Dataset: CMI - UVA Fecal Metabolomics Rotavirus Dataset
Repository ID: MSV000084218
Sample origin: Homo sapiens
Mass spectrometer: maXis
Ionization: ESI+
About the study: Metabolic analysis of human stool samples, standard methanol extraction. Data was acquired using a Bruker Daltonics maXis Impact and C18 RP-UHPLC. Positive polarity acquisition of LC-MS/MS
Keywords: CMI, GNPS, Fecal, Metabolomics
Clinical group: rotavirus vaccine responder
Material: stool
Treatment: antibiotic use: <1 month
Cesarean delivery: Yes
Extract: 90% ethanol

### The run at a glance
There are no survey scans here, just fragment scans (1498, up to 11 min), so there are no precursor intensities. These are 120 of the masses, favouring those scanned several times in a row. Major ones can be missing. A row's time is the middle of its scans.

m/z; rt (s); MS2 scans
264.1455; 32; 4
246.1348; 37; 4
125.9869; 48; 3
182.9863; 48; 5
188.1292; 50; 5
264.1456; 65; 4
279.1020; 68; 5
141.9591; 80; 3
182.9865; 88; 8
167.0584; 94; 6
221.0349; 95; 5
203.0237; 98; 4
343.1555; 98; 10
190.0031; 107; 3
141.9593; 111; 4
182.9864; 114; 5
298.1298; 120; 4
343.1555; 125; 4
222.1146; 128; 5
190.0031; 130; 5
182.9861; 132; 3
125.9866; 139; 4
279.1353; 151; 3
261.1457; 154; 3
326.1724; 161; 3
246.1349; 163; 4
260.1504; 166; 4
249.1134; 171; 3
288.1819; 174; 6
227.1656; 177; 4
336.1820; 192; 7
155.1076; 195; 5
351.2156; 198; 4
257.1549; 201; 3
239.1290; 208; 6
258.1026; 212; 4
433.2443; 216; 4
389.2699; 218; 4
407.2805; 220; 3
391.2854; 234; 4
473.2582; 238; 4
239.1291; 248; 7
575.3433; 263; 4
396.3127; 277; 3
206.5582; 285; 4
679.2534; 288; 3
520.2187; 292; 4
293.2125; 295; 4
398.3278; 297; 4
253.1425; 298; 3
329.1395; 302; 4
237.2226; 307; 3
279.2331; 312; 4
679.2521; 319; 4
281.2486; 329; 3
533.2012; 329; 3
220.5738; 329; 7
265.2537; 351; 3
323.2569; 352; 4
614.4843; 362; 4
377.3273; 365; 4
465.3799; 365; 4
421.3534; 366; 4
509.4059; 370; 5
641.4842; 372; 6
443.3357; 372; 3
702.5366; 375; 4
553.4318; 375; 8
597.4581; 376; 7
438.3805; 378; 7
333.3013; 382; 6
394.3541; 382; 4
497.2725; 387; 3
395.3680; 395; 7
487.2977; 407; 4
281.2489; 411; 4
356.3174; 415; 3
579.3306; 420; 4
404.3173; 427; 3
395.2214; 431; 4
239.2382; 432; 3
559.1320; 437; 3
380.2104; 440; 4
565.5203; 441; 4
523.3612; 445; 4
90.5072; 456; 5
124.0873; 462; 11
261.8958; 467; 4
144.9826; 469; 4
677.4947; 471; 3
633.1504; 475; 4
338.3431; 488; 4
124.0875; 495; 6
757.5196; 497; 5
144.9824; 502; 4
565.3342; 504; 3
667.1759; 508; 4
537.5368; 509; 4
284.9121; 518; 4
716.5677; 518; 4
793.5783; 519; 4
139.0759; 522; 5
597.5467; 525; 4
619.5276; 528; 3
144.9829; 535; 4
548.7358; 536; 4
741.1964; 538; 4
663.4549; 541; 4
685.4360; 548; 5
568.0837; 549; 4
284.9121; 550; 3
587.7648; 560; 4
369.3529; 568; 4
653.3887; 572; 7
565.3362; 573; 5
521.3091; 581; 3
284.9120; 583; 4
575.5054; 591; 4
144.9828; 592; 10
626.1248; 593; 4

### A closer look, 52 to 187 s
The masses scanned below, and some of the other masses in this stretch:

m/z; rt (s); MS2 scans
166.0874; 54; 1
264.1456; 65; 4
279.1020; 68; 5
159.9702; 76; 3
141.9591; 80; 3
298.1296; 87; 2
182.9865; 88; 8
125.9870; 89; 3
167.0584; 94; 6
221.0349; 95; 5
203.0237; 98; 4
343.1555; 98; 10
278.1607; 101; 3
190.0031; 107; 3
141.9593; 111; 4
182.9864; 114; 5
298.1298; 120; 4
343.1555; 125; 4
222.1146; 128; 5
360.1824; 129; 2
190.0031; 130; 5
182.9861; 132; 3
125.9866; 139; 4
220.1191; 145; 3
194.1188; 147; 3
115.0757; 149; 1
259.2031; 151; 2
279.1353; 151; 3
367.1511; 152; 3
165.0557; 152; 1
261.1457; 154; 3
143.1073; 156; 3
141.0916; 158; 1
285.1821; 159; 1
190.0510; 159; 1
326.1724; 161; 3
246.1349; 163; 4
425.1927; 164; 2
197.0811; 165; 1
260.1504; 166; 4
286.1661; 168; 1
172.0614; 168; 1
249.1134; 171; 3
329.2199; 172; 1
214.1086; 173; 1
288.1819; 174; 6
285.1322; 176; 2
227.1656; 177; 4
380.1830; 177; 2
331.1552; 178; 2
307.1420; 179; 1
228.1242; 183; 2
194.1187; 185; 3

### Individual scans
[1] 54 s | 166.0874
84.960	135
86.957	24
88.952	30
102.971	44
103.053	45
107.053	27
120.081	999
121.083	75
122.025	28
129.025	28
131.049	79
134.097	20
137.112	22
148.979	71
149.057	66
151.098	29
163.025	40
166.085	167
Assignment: Ion C9H12NO2+, likely [M+H]+ of C9H11NO2; structure open.
Assigned peaks:
- 166.085 C9H12NO2+ precursor
- 131.049 C9H7O+ loss of H2O + NH3
- 120.081 C8H10N+ loss of CH2O2
Possible structures (probability):
- Phenylalanine, NC(Cc1ccccc1)C(=O)O as [M+H]+ 0.22
- Cinnamic acid, O=C(O)C=Cc1ccccc1 as [M+NH4]+ 0.14
- other 0.64

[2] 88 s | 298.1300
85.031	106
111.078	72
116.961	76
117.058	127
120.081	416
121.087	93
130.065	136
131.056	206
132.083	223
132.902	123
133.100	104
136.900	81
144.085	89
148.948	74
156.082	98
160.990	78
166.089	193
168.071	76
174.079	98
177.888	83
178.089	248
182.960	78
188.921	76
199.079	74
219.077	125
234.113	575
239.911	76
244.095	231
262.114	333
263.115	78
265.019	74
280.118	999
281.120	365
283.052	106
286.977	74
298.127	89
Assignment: The ion is C14H20NO6+.
Assigned peaks:
- 298.127 C14H20NO6+ precursor
- 280.118 C14H18NO5+ loss of H2O
- 244.095 C11H16O6+•
- 234.113 C13H16NO3+ loss of CH2O2 + H2O
- 156.082 C11H10N+
- 130.065 C9H8N+
- 120.081 C8H10N+
- 117.058 C8H7N+•

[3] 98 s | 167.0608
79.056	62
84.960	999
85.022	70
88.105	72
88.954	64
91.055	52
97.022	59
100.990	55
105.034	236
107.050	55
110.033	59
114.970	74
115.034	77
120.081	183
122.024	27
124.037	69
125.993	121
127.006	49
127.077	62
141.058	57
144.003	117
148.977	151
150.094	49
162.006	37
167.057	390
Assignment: Fragments with one fitting formula: 91.055 C7H7+. No confident formula. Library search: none.

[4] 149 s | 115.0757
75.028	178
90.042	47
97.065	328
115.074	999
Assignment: Ion C6H11O2+, likely [M+H]+ of C6H10O2; structure open.
Assigned peaks:
- 97.065 C6H9O+ loss of H2O
Possible structures for C6H10O2 [M+H]+ (probability):
- Gamma-Caprolactone, CCC1CCC(=O)O1 0.30
- other 0.70

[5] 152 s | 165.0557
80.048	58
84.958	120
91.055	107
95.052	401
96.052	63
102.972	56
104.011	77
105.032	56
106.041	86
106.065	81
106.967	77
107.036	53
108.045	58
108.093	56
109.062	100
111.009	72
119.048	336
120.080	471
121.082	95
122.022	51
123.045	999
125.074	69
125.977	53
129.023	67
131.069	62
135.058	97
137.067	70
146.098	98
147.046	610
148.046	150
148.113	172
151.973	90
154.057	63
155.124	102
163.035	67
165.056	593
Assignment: Neutral losses: H2O to 147.046, C2H2O to 123.045, C2H2O3 to 91.055. Fragments with one fitting formula: 123.045 C7H7O2+, 108.045 C6H6NO+, 91.055 C7H7+. No confident formula. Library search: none.

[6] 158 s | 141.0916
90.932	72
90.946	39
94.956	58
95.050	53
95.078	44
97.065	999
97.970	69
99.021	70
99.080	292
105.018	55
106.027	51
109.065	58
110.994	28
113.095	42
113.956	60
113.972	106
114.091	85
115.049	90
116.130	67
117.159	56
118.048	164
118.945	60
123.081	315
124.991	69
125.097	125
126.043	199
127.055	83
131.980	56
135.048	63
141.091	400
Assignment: The ion is C8H13O2+.
Assigned peaks:
- 141.091 C8H13O2+ precursor
- 123.081 C8H11O+ loss of H2O
- 109.065 C7H9O+ loss of CH4O
- 97.065 C6H9O+ loss of C2H4O
- 95.050 C6H7O+ loss of C2H6O

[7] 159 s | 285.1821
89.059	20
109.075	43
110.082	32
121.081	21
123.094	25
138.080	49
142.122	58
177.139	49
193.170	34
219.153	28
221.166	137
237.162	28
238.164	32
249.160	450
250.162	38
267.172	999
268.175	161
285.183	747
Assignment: Ion C14H25N2O4+, likely [M+H]+ of C14H24N2O4; structure open.
Assigned peaks:
- 285.183 C14H25N2O4+ precursor
- 267.172 C14H23N2O3+ loss of H2O
- 249.160 C14H21N2O2+ loss of 2 H2O
- 221.166 C13H21N2O+ loss of CH2O2 + H2O
- 177.139 C11H17N2+

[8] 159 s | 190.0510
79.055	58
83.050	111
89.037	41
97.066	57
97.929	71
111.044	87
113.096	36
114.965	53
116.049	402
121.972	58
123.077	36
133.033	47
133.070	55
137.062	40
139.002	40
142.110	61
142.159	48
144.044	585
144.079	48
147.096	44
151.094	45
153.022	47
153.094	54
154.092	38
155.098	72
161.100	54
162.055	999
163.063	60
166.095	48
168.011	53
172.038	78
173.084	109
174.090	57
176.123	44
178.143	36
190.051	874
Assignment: Ion C10H8NO3+, likely [M+H]+ of C10H7NO3; structure open.
Assigned peaks:
- 190.051 C10H8NO3+ precursor
- 162.055 C9H8NO2+ loss of CO
- 144.044 C9H6NO+ loss of CH2O2
Possible structures for C10H7NO3 [M+H]+ (probability):
- Kynurenic acid, O=C(O)c1cc(=O)c2ccccc2[nH]1 0.26
- 8-hydroxy-2-quinolinecarboxylic acid, O=C(O)c1ccc2cccc(O)c2n1 0.14
- other 0.60

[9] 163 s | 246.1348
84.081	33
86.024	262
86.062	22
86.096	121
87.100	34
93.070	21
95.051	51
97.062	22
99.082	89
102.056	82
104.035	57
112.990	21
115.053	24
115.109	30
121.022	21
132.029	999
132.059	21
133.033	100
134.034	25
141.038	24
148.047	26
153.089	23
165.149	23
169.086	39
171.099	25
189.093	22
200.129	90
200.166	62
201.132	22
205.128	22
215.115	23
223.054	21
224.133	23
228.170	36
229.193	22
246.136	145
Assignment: Ion C11H20NO5+, likely [M+H]+ of C11H19NO5; structure open. Likely class: Carboxylic acids and derivatives.
Assigned peaks:
- 246.136 C11H20NO5+ precursor
- 200.129 C10H18NO3+ loss of CH2O2
- 132.029 C4H6NO4+
- 104.035 C3H6NO3+
- 102.056 C4H8NO2+
- 86.096 C5H12N+
- 86.024 C3H4NO2+
Possible structures for C11H19NO5 [M+H]+ (probability):
- CCCCCC(=O)CC(NCC(=O)O)C(=O)O (in silico) 0.20
- other 0.80

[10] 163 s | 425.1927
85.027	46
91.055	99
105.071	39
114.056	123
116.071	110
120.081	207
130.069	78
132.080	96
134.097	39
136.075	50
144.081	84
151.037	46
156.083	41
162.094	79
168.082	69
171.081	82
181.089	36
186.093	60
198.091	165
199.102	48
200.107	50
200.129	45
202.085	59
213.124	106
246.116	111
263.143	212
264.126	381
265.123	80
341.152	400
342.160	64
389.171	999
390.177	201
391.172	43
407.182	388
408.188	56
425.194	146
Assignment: Ion C20H29N2O8+, likely [M+H]+ of C20H28N2O8; structure open. Likely class: Carboxylic acids and derivatives.
Assigned peaks:
- 425.194 C20H29N2O8+ precursor
- 407.182 C20H27N2O7+ loss of H2O
- 389.171 C20H25N2O6+ loss of 2 H2O
- 341.152 C19H21N2O4+
- 265.123 C18H17O2+
- 264.126 C17H16N2O+•
- 263.143 C19H19O+
- 246.116 C17H14N2+•
- 213.124 C10H17N2O3+
- 200.129 C10H18NO3+
- 186.093 C12H12NO+
- 171.081 C12H11O+
- 168.082 C12H10N+
- 144.081 C10H10N+
- 120.081 C8H10N+
- 116.071 C5H10NO2+
- 114.056 C5H8NO2+
- 91.055 C7H7+
Possible structures for C20H28N2O8 [M+H]+ (probability):
- O=C(CNC(Cc1ccccc1)C(=O)N1CCCC1C(=O)O)C(O)C(O)C(O)CO (in silico) 0.11
- O=C(O)C1CCCN1C(=O)C(Cc1ccccc1)NCC1(O)OC(CO)C(O)C1O (in silico) 0.04
- other 0.85

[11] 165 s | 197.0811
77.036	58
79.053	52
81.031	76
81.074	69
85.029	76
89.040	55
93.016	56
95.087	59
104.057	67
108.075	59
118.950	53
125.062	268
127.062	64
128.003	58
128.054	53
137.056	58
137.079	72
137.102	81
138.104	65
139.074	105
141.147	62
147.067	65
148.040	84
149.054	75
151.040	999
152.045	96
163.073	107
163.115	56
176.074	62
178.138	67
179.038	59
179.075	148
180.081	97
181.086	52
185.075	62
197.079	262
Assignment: The ion is C10H13O4+.
Assigned peaks:
- 151.040 C8H7O3+ loss of C2H6O
- 147.067 C6H11O4+ loss of C4H2
- 85.029 C4H5O2+

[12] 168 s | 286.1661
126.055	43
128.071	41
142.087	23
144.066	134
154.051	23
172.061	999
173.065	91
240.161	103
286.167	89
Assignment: Ion C14H24NO5+, likely [M+H]+ of C14H23NO5; structure open. Likely class: Carboxylic acids and derivatives.
Assigned peaks:
- 286.167 C14H24NO5+ precursor
- 240.161 C13H22NO3+ loss of CH2O2
- 172.061 C7H10NO4+
- 144.066 C6H10NO3+
- 128.071 C6H10NO2+
- 126.055 C6H8NO2+

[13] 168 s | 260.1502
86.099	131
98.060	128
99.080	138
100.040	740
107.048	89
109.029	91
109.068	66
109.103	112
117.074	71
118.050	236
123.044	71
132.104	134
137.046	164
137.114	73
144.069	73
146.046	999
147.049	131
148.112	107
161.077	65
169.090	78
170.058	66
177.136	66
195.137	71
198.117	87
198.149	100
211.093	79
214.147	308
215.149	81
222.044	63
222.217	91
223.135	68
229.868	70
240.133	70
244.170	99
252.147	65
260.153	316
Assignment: The ion is C12H22NO5+. Likely class: Carboxylic acids and derivatives.
Assigned peaks:
- 260.153 C12H22NO5+ precursor
- 198.149 C11H20NO2+ loss of CH2O3
- 146.046 C5H8NO4+
- 123.044 C7H7O2+
- 118.050 C4H8NO3+
- 109.029 C6H5O2+
- 100.040 C4H6NO2+
- 98.060 C5H8NO+

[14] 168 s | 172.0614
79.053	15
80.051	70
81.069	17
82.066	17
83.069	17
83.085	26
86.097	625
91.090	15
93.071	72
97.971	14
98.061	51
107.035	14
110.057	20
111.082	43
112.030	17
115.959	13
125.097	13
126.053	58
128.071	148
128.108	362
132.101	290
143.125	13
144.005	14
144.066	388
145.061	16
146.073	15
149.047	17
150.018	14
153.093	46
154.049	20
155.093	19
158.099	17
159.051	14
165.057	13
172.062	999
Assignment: The ion is C7H10NO4+. May be an in-source fragment.

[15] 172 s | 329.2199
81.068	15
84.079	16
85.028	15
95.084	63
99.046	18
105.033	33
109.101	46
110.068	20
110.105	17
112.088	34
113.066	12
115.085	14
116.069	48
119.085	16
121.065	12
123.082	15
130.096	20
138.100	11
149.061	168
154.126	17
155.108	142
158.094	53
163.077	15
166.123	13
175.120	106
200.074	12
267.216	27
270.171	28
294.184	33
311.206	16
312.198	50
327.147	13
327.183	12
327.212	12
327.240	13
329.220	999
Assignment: Ion C15H29N4O4+, likely [M+H]+ of C15H28N4O4; structure open. Likely class: Carboxylic acids and derivatives.
Assigned peaks:
- 329.220 C15H29N4O4+ precursor
- 270.171 C14H24NO4+ loss of CH5N3
- 175.120 C6H15N4O2+
- 166.123 C10H16NO+
- 163.077 C10H11O2+
- 158.094 C6H12N3O2+
- 155.108 C9H15O2+
- 149.061 C9H9O2+
- 121.065 C8H9O+
- 112.088 C5H10N3+
- 109.101 C8H13+
- 105.033 C7H5O+

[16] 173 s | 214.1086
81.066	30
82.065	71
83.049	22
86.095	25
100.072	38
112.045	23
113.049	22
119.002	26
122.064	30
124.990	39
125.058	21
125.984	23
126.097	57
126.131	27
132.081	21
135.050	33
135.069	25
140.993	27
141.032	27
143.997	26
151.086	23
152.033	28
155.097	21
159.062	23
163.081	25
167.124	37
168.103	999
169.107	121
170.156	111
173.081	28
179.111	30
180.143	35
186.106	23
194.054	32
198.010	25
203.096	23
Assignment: The ion is C10H16NO4+. Likely class: Carboxylic acids and derivatives.
Assigned peaks:
- 168.103 C9H14NO2+ loss of CH2O2
- 82.065 C5H8N+
Possible structures for C10H15NO4 [M+H]+ (probability):
- kainic acid, C=C(C)C1CNC(C(=O)O)C1CC(=O)O 0.22
- other 0.78

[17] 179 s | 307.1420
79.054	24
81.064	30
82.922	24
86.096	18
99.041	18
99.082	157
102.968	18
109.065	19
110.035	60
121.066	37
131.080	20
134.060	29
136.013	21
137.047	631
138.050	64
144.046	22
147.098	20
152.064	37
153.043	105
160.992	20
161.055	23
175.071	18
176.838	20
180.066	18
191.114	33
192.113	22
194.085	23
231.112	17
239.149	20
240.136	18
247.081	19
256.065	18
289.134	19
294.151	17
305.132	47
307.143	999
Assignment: Ion C14H19N4O4+, likely [M+H]+ of C14H18N4O4; structure open.
Assigned peaks:
- 307.143 C14H19N4O4+ precursor
- 191.114 C6H15N4O3+
- 153.043 C7H7NO3+•
- 137.047 C5H5N4O+
- 134.060 C8H8NO+
- 121.066 C8H9O+
- 110.035 C4H4N3O+
- 99.082 C6H11O+
Possible structures for C14H18N4O4 [M+H]+ (probability):
- CCCC(=O)C(O)C1CCC(n2cnc3c(=O)[nH]cnc32)O1 0.14
- CC(C)C(=O)OCC1CCC(n2cnc3c(=O)[nH]cnc32)O1 0.08
- CCCC(=O)OCC1CCC(n2cnc3c(=O)[nH]cnc32)O1 0.06
- other 0.72

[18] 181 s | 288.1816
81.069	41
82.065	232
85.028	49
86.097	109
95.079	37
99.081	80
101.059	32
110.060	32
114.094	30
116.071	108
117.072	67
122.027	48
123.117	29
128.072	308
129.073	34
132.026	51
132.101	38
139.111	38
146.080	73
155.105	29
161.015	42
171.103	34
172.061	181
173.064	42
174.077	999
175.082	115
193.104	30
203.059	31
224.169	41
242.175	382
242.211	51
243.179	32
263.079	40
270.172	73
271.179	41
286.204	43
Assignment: Ion C14H26NO5+, likely [M+H]+ of C14H25NO5; structure open. Likely class: Carboxylic acids and derivatives.
Assigned peaks:
- 270.172 C14H24NO4+ loss of H2O
- 242.175 C13H24NO3+ loss of CH2O2
- 174.077 C7H12NO4+
- 172.061 C7H10NO4+
- 128.072 C6H10NO2+
- 116.071 C5H10NO2+
- 99.081 C6H11O+
- 86.097 C5H12N+
- 82.065 C5H8N+

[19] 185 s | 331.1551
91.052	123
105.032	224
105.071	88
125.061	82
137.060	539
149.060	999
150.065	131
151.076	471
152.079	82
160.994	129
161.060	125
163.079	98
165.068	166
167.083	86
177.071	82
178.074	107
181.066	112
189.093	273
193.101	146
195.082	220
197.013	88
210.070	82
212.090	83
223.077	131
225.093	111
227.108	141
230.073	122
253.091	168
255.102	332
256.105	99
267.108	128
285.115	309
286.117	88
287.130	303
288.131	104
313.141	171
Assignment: The ion is C19H23O5+.
Assigned peaks:
- 287.130 C17H19O4+ loss of C2H4O
- 285.115 C17H17O4+ loss of C2H6O
- 255.102 C16H15O3+ loss of C3H8O2
- 230.073 C17H10O+•
- 227.108 C15H15O2+
- 225.093 C15H13O2+
- 195.082 C14H11O+
- 193.101 C15H13+
- 189.093 C12H13O2+
- 181.066 C13H9O+
- 177.071 C14H9+
- 161.060 C10H9O2+
- 151.076 C9H11O2+
- 149.060 C9H9O2+
- 137.060 C8H9O2+
- 125.061 C7H9O2+
- 105.071 C8H9+

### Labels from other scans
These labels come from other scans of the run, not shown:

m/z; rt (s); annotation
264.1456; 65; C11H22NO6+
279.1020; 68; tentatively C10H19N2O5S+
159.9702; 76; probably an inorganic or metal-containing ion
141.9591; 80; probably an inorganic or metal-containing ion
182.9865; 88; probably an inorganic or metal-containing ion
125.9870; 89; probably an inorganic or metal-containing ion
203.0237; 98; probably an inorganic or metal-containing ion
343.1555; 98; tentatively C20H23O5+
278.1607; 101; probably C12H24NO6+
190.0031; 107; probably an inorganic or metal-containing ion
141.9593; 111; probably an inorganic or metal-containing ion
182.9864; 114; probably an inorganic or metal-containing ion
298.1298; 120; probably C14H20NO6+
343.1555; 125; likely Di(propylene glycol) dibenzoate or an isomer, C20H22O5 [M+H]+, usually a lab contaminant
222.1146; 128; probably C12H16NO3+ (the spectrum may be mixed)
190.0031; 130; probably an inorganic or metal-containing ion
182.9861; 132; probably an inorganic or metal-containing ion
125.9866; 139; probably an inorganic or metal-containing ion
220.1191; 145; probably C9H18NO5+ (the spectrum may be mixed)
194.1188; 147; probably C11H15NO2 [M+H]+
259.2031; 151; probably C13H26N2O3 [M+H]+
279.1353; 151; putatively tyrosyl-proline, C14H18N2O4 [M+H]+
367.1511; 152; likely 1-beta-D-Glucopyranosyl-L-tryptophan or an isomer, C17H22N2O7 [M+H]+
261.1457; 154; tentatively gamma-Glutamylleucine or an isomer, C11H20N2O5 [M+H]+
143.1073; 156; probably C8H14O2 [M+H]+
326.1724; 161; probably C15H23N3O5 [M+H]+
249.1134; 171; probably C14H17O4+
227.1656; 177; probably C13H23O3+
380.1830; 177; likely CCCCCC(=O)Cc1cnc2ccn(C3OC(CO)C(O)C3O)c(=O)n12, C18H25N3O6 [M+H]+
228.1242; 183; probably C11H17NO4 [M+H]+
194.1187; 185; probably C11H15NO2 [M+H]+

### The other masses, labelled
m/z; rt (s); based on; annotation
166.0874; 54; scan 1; probably C9H11NO2 [M+H]+
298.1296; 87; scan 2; C14H20NO6+
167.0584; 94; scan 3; unknown
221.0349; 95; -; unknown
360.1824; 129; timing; probably [M+NH4]+ of the molecule that gives 343.1555 (likely Di(propylene glycol) dibenzoate or an isomer), usually a lab contaminant
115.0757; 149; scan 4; probably C6H10O2 [M+H]+
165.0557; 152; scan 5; unknown
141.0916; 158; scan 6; C8H13O2+
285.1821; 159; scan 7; probably C14H24N2O4 [M+H]+
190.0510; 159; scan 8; probably C10H7NO3 [M+H]+
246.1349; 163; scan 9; probably C11H19NO5 [M+H]+
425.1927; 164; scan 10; probably C20H28N2O8 [M+H]+
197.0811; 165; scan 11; C10H13O4+
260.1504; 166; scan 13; C12H22NO5+
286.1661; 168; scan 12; probably C14H23NO5 [M+H]+
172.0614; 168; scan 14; probably C7H10NO4+
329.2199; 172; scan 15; probably C15H28N4O4 [M+H]+
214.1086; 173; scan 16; C10H16NO4+
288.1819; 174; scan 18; probably C14H25NO5 [M+H]+
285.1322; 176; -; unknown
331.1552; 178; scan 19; C19H23O5+
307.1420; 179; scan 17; probably C14H18N4O4 [M+H]+

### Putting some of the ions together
- At 125 s, 2 masses probably come from one molecule, likely Di(propylene glycol) dibenzoate or an isomer (C20H22O5), usually a lab contaminant: 343.1555 [M+H]+ and 360.1824 [M+NH4]+.